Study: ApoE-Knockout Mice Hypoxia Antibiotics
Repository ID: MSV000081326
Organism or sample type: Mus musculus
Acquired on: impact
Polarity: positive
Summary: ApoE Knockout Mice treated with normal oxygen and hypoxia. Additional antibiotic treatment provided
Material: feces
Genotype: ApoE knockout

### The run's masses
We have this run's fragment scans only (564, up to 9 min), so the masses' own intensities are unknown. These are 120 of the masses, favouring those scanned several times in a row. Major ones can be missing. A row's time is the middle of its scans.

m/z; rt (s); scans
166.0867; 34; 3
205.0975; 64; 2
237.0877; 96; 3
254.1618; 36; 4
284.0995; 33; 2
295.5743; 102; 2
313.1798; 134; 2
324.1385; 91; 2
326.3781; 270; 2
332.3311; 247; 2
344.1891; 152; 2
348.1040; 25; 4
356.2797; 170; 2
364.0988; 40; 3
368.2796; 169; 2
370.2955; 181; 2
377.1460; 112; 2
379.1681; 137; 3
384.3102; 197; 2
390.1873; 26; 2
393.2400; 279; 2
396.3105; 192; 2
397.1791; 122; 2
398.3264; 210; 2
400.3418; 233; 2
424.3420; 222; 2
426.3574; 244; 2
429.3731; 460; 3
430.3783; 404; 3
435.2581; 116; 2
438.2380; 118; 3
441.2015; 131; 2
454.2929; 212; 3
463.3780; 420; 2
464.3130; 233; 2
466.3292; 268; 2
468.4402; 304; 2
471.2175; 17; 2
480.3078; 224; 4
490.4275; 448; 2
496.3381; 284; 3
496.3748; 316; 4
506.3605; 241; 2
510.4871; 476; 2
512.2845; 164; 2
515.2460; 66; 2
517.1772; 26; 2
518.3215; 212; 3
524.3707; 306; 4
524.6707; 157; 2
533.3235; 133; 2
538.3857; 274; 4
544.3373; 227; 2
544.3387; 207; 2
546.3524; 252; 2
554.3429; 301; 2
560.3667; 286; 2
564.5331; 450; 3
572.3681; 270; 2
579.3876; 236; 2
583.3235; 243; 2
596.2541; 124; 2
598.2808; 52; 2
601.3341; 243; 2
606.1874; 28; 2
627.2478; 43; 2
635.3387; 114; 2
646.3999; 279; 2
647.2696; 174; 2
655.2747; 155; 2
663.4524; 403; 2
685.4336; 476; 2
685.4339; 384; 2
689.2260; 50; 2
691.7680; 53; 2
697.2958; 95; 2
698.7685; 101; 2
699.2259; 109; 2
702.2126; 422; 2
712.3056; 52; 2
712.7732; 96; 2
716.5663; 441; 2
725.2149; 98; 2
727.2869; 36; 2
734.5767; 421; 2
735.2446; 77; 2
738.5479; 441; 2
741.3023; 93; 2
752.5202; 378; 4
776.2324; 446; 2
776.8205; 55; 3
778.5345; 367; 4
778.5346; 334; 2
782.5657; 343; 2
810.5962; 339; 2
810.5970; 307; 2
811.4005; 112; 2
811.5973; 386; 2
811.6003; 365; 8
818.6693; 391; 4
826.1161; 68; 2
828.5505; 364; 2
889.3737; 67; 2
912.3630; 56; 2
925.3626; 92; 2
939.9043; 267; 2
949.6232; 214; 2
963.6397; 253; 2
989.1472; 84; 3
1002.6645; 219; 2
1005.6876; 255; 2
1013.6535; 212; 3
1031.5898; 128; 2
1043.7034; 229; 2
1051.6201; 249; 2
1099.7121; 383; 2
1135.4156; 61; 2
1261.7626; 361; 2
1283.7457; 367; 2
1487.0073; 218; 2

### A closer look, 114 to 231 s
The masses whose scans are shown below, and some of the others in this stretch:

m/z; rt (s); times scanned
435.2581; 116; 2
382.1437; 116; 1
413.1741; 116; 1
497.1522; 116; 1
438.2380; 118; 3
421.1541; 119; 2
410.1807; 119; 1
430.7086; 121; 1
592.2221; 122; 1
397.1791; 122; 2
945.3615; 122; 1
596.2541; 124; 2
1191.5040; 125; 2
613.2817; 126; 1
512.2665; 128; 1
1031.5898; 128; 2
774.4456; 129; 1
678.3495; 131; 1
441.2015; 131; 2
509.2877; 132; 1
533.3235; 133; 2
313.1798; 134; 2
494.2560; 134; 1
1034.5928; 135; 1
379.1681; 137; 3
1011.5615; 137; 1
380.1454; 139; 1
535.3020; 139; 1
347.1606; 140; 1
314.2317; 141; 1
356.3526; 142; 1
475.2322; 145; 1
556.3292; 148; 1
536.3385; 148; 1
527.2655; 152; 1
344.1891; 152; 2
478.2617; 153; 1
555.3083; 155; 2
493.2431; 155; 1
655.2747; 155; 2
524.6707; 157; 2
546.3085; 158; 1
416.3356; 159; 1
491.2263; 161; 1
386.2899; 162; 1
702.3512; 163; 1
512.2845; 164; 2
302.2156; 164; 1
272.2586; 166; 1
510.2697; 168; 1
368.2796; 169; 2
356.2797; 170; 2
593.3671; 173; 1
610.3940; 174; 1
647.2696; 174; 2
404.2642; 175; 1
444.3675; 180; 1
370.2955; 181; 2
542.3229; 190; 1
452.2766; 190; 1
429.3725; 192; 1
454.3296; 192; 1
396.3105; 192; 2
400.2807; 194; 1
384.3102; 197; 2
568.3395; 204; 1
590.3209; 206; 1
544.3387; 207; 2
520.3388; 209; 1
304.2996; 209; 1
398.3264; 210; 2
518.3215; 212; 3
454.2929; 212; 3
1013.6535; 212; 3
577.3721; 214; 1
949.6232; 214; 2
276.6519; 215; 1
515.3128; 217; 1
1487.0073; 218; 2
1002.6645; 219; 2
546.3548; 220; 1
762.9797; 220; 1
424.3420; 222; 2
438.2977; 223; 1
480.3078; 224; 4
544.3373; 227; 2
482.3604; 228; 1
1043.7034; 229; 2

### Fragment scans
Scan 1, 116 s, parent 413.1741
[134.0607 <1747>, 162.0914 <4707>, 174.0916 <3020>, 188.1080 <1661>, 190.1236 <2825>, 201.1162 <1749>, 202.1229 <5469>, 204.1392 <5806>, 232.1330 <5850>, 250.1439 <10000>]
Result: Best ion formula, uncertain: C19H29N2O6S+. This scan alone may not settle the call.
Fragment ions: 134.0607 = C8H8NO+; 162.0914 = C10H12NO+; 174.0916 = C11H12NO+; 202.1229 = C13H16NO+; 232.1330 = C14H18NO2+; 250.1439 = C14H20NO3+

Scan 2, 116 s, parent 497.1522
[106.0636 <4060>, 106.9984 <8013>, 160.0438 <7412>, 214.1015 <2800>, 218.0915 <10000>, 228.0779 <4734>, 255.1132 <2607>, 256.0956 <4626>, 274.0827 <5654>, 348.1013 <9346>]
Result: Unassigned.

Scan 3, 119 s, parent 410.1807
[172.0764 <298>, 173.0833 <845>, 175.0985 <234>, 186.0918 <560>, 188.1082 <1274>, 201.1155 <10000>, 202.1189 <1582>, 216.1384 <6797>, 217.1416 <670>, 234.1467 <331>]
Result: Best ion formula, uncertain: C20H28NO8+. This scan alone may not settle the call.
Fragment ions: 186.0918 = C12H12NO+; 201.1155 = C13H15NO+•; 216.1384 = C14H18NO+

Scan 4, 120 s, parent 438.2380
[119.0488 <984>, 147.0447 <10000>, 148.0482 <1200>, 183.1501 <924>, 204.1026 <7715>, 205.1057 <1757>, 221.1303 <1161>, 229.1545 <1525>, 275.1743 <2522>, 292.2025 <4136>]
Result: Likely Dicoumaroyl Spermidine, O=C(C=Cc1ccc(O)cc1)NCCCCNCCCNC(=O)C=Cc1ccc(O)cc1 (C25H31N3O4, [M+H]+).
Possible structures for C25H31N3O4 [M+H]+ (probability): 0.76 Dicoumaroyl Spermidine, O=C(C=Cc1ccc(O)cc1)NCCCCNCCCNC(=O)C=Cc1ccc(O)cc1; 0.07 O=C1CC(c2ccc(O)cc2)NCCCN(C(=O)C=Cc2ccc(O)cc2)CCCCN1; 0.17 other
Fragment ions: 119.0488 = C8H7O+; 147.0447 = C9H7O2+ coumaroyl acylium; 204.1026 = C12H14NO2+; 229.1545 = C11H21N2O3+; 275.1743 = C16H23N2O2+; 292.2025 = C16H26N3O2+

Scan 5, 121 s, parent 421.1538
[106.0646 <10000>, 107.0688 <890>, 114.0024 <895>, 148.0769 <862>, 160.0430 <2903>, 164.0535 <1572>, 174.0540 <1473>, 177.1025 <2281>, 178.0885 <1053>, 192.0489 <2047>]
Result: [M+H]+ of C19H24N4O5S; a weak lead is CC(N)C(=O)NC(C(=O)NC1C(=O)N2C1SC(C)(C)C2C(=O)O)c1ccccc1 or something close to it. Class: Peptidomimetics.
Fragment ions: 106.0646 = C7H8N+; 160.0430 = C6H10NO2S+; 174.0540 = C10H8NO2+; 177.1025 = C10H13N2O+; 178.0885 = C7H16NO2S+

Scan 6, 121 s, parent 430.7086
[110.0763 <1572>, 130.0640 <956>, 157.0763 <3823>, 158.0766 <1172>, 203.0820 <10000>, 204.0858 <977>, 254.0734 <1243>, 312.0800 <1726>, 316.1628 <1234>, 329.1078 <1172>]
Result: Low-mass fragments fit 157.0763 C10H9N2+.

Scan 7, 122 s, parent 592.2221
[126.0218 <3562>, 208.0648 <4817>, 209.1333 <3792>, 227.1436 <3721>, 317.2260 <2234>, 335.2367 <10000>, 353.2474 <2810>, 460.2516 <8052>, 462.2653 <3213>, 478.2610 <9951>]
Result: Best ion formula, uncertain: C26H42NO10S2+. Class: Steroids and steroid derivatives. This scan alone may not settle the call.
Fragment ions: 126.0218 = C2H8NO3S+; 227.1436 = C16H19O+; 317.2260 = C24H29+; 335.2367 = C24H31O+; 353.2474 = C24H33O2+; 460.2516 = C22H38NO9+

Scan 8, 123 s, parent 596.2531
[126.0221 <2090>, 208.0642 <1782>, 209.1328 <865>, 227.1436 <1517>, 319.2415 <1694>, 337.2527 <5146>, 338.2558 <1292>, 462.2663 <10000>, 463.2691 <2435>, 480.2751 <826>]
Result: Ion formula C26H46NO10S2+; adduct and structure open.

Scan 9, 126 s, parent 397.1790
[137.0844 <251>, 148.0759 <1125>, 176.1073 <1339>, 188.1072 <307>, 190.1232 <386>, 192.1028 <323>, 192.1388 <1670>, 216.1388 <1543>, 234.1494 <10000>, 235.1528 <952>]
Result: Best ion formula, uncertain: C19H29N2O5S+.
Fragment ions: 148.0759 = C9H10NO+; 176.1073 = C11H14NO+; 192.1388 = C12H18NO+; 216.1388 = C14H18NO+; 234.1494 = C14H20NO2+

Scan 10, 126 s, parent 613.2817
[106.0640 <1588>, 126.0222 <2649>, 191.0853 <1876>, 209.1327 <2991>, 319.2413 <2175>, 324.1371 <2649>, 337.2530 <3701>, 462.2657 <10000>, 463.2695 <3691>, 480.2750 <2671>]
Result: [M+NH4]+ of C26H45NO10S2; a weak lead is 3-Sulfocholyltaurine, CC(CCC(=O)NCCS(=O)(=O)O)C1CCC2C3C(O)CC4CC(OS(=O)(=O)O)CCC4(C)C3CC(O)C12C or something close to it. Class: Steroids and steroid derivatives.
Fragment ions: 106.0640 = C7H8N+; 126.0222 = C2H8NO3S+; 209.1327 = C16H17+; 324.1371 = C23H18NO+; 337.2530 = C24H33O+

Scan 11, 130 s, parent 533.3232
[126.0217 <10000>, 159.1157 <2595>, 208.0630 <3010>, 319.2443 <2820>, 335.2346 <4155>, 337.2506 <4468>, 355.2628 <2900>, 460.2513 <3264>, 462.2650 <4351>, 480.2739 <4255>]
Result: Best ion formula, uncertain: C26H49N2O7S+. Class: Steroids and steroid derivatives.
Fragment ions: 126.0217 = C2H8NO3S+; 159.1157 = C12H15+; 208.0630 = C7H14NO4S+; 319.2443 = C21H35S+; 335.2346 = C16H35N2O3S+; 337.2506 = C16H37N2O3S+; 355.2628 = C24H35O2+; 462.2650 = C26H40NO4S+

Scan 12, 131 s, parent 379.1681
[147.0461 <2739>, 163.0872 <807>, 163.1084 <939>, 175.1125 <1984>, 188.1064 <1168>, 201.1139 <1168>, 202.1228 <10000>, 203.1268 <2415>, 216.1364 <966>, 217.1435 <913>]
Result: Best ion formula, uncertain: C19H27N2O4S+.
Fragment ions: 163.0872 = C9H11N2O+; 163.1084 = C6H15N2O3+; 188.1064 = C12H14NO+; 201.1139 = C13H15NO+•; 202.1228 = C13H16NO+; 217.1435 = C11H21O4+

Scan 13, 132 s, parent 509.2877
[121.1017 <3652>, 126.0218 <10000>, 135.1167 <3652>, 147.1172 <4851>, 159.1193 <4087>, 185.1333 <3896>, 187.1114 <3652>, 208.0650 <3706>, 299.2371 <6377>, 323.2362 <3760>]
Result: Likely formula C23H44N2O8S ([M+H]+, ion C23H45N2O8S+). Class: Fatty Acyls. This scan alone may not settle the call.
Possible structures for C23H44N2O8S [M+H]+ (probability): 0.18 C[N+](C)(C)CC(CC(=O)[O-])OC(=O)CCCCCCCCCCCCC(=O)NCCS(=O)(=O)O (in silico); 0.82 other
Fragment ions: 121.1017 = C9H13+; 126.0218 = C2H8NO3S+; 135.1167 = C10H15+; 147.1172 = C11H15+; 159.1193 = C9H19S+; 187.1114 = C13H15O+; 299.2371 = C21H31O+; 323.2362 = C15H35N2O3S+

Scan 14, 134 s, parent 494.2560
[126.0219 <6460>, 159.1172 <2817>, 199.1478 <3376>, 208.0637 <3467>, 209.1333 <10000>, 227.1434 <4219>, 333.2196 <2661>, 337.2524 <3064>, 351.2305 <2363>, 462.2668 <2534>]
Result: Best ion formula, uncertain: C26H40NO6S+. Class: Steroids and steroid derivatives.
Fragment ions: 126.0219 = C2H8NO3S+; 159.1172 = C12H15+; 199.1478 = C15H19+; 208.0637 = C7H14NO4S+; 227.1434 = C16H19O+; 333.2196 = C24H29O+; 337.2524 = C24H33O+; 351.2305 = C24H31O2+

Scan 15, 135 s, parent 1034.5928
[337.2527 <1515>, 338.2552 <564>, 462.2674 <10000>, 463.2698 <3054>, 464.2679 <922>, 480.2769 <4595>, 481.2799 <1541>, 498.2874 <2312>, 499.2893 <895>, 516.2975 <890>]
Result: Best ion formula, uncertain: C46H92N5O16S2+. This ion alone may not settle the call.

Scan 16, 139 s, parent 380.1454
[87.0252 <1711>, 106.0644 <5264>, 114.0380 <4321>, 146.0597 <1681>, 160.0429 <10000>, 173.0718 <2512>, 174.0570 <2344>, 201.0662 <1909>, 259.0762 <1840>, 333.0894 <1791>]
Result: Low-mass fragments fit 106.0644 C7H8N+.

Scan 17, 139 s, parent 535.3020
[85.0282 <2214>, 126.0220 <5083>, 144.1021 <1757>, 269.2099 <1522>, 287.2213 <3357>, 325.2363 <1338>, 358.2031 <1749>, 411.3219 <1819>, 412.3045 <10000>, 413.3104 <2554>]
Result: Low-mass fragments fit 144.1021 C7H14NO2+, 85.0282 C4H5O2+.

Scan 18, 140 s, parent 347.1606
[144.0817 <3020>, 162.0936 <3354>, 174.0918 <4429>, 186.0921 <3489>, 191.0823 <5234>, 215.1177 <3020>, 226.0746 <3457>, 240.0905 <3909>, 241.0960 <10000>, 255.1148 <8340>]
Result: Best ion formula, uncertain: C18H23N2O5+. This scan alone may not settle the call.

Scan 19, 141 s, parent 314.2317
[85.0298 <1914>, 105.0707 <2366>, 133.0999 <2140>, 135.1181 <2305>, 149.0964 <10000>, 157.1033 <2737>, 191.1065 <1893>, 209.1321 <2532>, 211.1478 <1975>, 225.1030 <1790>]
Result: Best ion formula, uncertain: C17H32NO4+. Some main peaks are unassigned, so the spectrum may be mixed.

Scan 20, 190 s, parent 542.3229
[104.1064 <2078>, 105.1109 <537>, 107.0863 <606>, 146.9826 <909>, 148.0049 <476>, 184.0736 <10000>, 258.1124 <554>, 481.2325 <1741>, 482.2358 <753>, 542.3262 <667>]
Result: Tentatively the lipid LPC 20:5 (C28H48NO7P, [M+H]+).
Fragment ions: 104.1064 = C5H14NO+; 107.0863 = C8H11+; 184.0736 = C5H15NO4P+; 258.1124 = C15H16NO3+; 542.3262 = precursor

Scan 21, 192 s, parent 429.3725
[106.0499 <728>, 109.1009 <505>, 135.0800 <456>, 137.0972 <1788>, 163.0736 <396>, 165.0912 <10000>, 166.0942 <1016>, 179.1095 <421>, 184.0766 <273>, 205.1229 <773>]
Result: Ion formula C29H49O2+; adduct and structure open. This scan alone may not settle the call.
Fragment ions: 109.1009 = C8H13+; 135.0800 = C9H11O+; 165.0912 = C10H13O2+; 205.1229 = C13H17O2+

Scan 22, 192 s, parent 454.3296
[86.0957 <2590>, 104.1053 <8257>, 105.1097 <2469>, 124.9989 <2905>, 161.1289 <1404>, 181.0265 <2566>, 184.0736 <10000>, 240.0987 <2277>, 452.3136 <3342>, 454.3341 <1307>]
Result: Probably LPC O-14:0, C22H48NO6P, as [M+H]+.
Fragment ions: 86.0957 = C5H12N+; 124.9989 = C2H6O4P+; 181.0265 = C5H10O5P+; 184.0736 = C5H15NO4P+; 240.0987 = C8H19NO5P+

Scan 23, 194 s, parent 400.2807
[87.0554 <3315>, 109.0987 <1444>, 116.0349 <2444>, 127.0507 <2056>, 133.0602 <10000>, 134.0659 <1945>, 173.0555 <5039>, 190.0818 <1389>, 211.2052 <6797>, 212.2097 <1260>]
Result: [M+H]+ of C20H37N3O5; a weak lead is CCCCCCCCCCCCCC(=O)NCC(=O)NC(CC(N)=O)C(=O)O or something close to it. Class: Carboxylic acids and derivatives.
Fragment ions: 87.0554 = C3H7N2O+; 116.0349 = C4H6NO3+; 127.0507 = C5H7N2O2+; 133.0602 = C4H9N2O3+; 173.0555 = C6H9N2O4+; 190.0818 = C6H12N3O4+; 211.2052 = C14H27O+

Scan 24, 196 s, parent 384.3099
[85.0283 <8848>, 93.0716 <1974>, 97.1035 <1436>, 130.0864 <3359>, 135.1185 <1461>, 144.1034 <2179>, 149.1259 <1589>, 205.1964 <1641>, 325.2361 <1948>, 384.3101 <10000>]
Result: Best ion formula, uncertain: C22H42NO4+.

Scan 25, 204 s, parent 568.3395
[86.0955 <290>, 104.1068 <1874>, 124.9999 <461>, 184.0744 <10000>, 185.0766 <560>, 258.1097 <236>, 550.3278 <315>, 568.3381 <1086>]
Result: [M+H]+ of LPC 22:6, C30H50NO7P (rule-based lipid annotation).
Fragment ions: 104.1068 = C5H14NO+; 124.9999 = C2H6O4P+; 568.3381 = precursor

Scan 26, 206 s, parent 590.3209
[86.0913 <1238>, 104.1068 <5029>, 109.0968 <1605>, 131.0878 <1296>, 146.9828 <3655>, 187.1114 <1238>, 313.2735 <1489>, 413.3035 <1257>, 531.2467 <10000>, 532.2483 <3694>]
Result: Elutes with scan 25, and the two masses fit one molecule, C30H50NO7P, as [M+H]+ there and [M+Na]+ here. Tentatively the lipid LPC 22:6 (C30H50NO7P, [M+Na]+).
Fragment ions: 104.1068 = C5H14NO+; 187.1114 = C13H15O+; 313.2735 = C19H37O3+; 531.2467 = C27H41NaO7P+

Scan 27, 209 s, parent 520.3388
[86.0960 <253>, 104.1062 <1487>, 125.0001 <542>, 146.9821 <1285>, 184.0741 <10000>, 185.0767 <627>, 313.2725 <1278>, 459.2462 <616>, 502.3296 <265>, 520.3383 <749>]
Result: Ion formula C26H51NO7P+; adduct and structure open. This scan alone may not settle the call.

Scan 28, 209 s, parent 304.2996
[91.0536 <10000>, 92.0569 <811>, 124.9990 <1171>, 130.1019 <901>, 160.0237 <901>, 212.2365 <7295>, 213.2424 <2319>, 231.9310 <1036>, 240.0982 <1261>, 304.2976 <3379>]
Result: [M]+ of C21H38N; a weak lead is Benzododecinium, CCCCCCCCCCCC[N+](C)(C)Cc1ccccc1 or something close to it. Class: Benzene and substituted derivatives. This scan alone may not settle the call.
Fragment ions: 91.0536 = C7H7+; 212.2365 = C14H30N+; 304.2976 = precursor

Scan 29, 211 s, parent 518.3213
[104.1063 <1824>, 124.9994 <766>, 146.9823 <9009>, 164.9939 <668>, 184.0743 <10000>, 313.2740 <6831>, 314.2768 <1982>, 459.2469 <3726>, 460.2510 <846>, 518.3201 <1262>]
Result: Ion formula C24H50NNaO7P+; adduct and structure open. Class: Glycerophospholipids.
Fragment ions: 104.1063 = C5H14NO+; 146.9823 = C2H5NaO4P+; 313.2740 = C19H37O3+; 459.2469 = C21H41NaO7P+; 518.3201 = precursor

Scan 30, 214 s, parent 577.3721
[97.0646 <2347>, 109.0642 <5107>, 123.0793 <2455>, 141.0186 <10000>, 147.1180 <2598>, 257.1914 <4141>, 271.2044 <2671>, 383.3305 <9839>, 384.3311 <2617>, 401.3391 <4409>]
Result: Likely formula C33H52O8 ([M+H]+, ion C33H53O8+).
Possible structures for C33H52O8 [M+H]+ (probability): 0.23 calcidiol 3-O-(beta-glucuronide), C=C1CCC(OC2OC(C(=O)O)C(O)C(O)C2O)CC1=CC=C1CCCC2(C)C1CCC2C(C)CCCC(C)(C)O; 0.77 other
Fragment ions: 97.0646 = C6H9O+; 109.0642 = C7H9O+; 123.0793 = C8H11O+; 141.0186 = C6H5O4+; 271.2044 = C19H27O+; 383.3305 = C27H43O+; 401.3391 = C27H45O2+

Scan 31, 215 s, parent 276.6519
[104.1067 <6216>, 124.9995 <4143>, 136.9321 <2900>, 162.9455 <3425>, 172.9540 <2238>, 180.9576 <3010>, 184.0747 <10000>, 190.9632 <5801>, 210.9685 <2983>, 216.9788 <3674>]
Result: Not annotated.

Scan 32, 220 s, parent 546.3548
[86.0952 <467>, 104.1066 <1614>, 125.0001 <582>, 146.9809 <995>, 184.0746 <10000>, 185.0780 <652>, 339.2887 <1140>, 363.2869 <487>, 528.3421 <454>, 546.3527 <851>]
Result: Probably LPC 20:3, C28H52NO7P, as [M+H]+.
Fragment ions: 104.1066 = C5H14NO+; 125.0001 = C2H6O4P+; 339.2887 = C21H39O3+; 528.3421 = C28H51NO6P+; 546.3527 = precursor

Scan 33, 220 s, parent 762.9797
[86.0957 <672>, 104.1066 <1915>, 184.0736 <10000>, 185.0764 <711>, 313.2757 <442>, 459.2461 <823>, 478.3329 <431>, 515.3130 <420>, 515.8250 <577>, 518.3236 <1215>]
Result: Low-mass fragments fit 104.1066 C5H14NO+, 86.0957 C5H12N+. Possible markers: 104.1066 (choline).

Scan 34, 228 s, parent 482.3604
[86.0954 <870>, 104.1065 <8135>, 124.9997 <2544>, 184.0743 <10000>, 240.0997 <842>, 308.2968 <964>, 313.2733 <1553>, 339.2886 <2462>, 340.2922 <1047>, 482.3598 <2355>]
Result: Probably LPC O-16:0, C24H52NO6P, as [M+H]+.
Fragment ions: 86.0954 = C5H12N+; 104.1065 = C5H14NO+; 124.9997 = C2H6O4P+; 240.0997 = C8H19NO5P+; 313.2733 = C19H37O3+; 339.2886 = C21H39O3+; 482.3598 = precursor

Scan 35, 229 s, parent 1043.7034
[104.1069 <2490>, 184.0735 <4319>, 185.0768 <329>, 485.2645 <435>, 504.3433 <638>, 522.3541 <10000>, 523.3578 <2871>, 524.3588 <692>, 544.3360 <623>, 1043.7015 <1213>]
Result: Ion formula C52H105N2O14P2+; adduct and structure open. Some main peaks are unassigned, so the spectrum may be mixed.

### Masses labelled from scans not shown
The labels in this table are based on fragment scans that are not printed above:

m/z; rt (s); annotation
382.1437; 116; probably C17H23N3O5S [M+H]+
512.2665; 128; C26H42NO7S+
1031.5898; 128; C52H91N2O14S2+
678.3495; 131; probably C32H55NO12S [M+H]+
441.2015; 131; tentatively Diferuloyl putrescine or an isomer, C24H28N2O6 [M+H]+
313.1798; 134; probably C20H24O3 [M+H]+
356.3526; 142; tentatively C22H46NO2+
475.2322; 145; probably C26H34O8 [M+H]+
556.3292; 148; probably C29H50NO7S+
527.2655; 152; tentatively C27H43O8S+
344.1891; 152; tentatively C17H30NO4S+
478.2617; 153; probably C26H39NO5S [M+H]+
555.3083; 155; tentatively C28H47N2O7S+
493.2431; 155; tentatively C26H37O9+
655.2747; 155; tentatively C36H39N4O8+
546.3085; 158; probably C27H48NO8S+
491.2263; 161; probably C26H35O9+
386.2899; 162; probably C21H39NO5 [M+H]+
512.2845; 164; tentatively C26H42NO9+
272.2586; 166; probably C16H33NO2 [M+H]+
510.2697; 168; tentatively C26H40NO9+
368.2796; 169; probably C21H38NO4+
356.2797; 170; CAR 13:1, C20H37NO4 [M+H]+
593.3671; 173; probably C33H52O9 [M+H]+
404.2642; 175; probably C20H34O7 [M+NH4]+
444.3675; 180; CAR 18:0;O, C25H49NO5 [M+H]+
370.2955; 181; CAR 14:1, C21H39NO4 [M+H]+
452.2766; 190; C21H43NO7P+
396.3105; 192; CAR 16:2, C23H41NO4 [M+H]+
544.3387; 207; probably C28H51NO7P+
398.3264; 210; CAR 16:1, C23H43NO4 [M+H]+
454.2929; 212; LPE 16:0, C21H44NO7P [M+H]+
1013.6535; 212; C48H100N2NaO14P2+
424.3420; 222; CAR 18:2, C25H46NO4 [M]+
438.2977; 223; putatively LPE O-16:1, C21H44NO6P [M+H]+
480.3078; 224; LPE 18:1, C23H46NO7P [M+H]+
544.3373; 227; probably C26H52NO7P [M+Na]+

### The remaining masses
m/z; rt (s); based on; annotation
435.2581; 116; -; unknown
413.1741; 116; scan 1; tentatively C19H29N2O6S+
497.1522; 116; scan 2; unknown
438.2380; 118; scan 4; likely Dicoumaroyl Spermidine, C25H31N3O4 [M+H]+
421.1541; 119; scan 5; tentatively CC(N)C(=O)NC(C(=O)NC1C(=O)N2C1SC(C)(C)C2C(=O)O)c1ccccc1 or an isomer, C19H24N4O5S [M+H]+
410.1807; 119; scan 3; tentatively C20H28NO8+
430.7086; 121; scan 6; unknown
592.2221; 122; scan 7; tentatively C26H42NO10S2+
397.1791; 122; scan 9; tentatively C19H29N2O5S+
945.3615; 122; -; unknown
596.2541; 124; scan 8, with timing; probably [M+H]+ of the molecule that gives 613.2817 (tentatively 3-Sulfocholyltaurine or an isomer)
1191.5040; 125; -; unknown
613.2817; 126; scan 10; tentatively 3-Sulfocholyltaurine or an isomer, C26H45NO10S2 [M+NH4]+
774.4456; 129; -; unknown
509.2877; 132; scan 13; probably C23H44N2O8S [M+H]+
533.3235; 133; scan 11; tentatively C26H49N2O7S+
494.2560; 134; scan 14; tentatively C26H40NO6S+
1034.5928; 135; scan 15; tentatively C46H92N5O16S2+
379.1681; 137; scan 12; tentatively C19H27N2O4S+
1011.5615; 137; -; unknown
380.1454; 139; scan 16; unknown
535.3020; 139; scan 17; unknown
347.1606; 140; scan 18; tentatively C18H23N2O5+
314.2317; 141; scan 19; tentatively C17H32NO4+ (the spectrum may be mixed)
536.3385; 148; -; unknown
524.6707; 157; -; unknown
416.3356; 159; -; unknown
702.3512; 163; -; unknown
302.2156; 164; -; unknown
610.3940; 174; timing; probably [M+NH4]+ of the molecule that gives 593.3671 (C33H52O9)
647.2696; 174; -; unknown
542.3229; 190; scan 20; tentatively LPC 20:5, C28H48NO7P [M+H]+
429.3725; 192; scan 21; probably C29H49O2+
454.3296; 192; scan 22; likely LPC O-14:0, C22H48NO6P [M+H]+
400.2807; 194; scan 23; tentatively CCCCCCCCCCCCCC(=O)NCC(=O)NC(CC(N)=O)C(=O)O or an isomer, C20H37N3O5 [M+H]+
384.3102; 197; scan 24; tentatively C22H42NO4+
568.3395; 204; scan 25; LPC 22:6, C30H50NO7P [M+H]+
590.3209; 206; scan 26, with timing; probably [M+Na]+ of the molecule that gives 568.3395 (LPC 22:6)
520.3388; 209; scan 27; probably C26H51NO7P+
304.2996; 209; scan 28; tentatively Benzododecinium or an isomer, C21H38N [M]+, usually a lab contaminant
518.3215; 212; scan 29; C24H50NNaO7P+
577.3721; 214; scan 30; probably C33H52O8 [M+H]+
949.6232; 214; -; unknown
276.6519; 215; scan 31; unknown
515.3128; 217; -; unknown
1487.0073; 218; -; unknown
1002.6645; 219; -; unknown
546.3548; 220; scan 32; likely LPC 20:3, C28H52NO7P [M+H]+
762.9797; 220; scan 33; unknown
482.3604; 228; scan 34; likely LPC O-16:0, C24H52NO6P [M+H]+
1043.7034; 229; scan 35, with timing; probably [2M+H]+ of the molecule that gives 544.3373 (C26H52NO7P)

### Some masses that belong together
- At 126 s, 2 masses probably come from one molecule, tentatively 3-Sulfocholyltaurine or an isomer (C26H45NO10S2): 613.2817 [M+NH4]+ and 596.2541 [M+H]+.
- At 173 s, 2 masses probably come from one molecule, C33H52O9: 593.3671 [M+H]+ and 610.3940 [M+NH4]+.
- At 204 s, 2 masses probably come from one molecule, LPC 22:6 (C30H50NO7P): 568.3395 [M+H]+ and 590.3209 [M+Na]+.
- At 227 s, 2 masses probably come from one molecule, C26H52NO7P: 544.3373 [M+Na]+ and 1043.7034 [2M+H]+.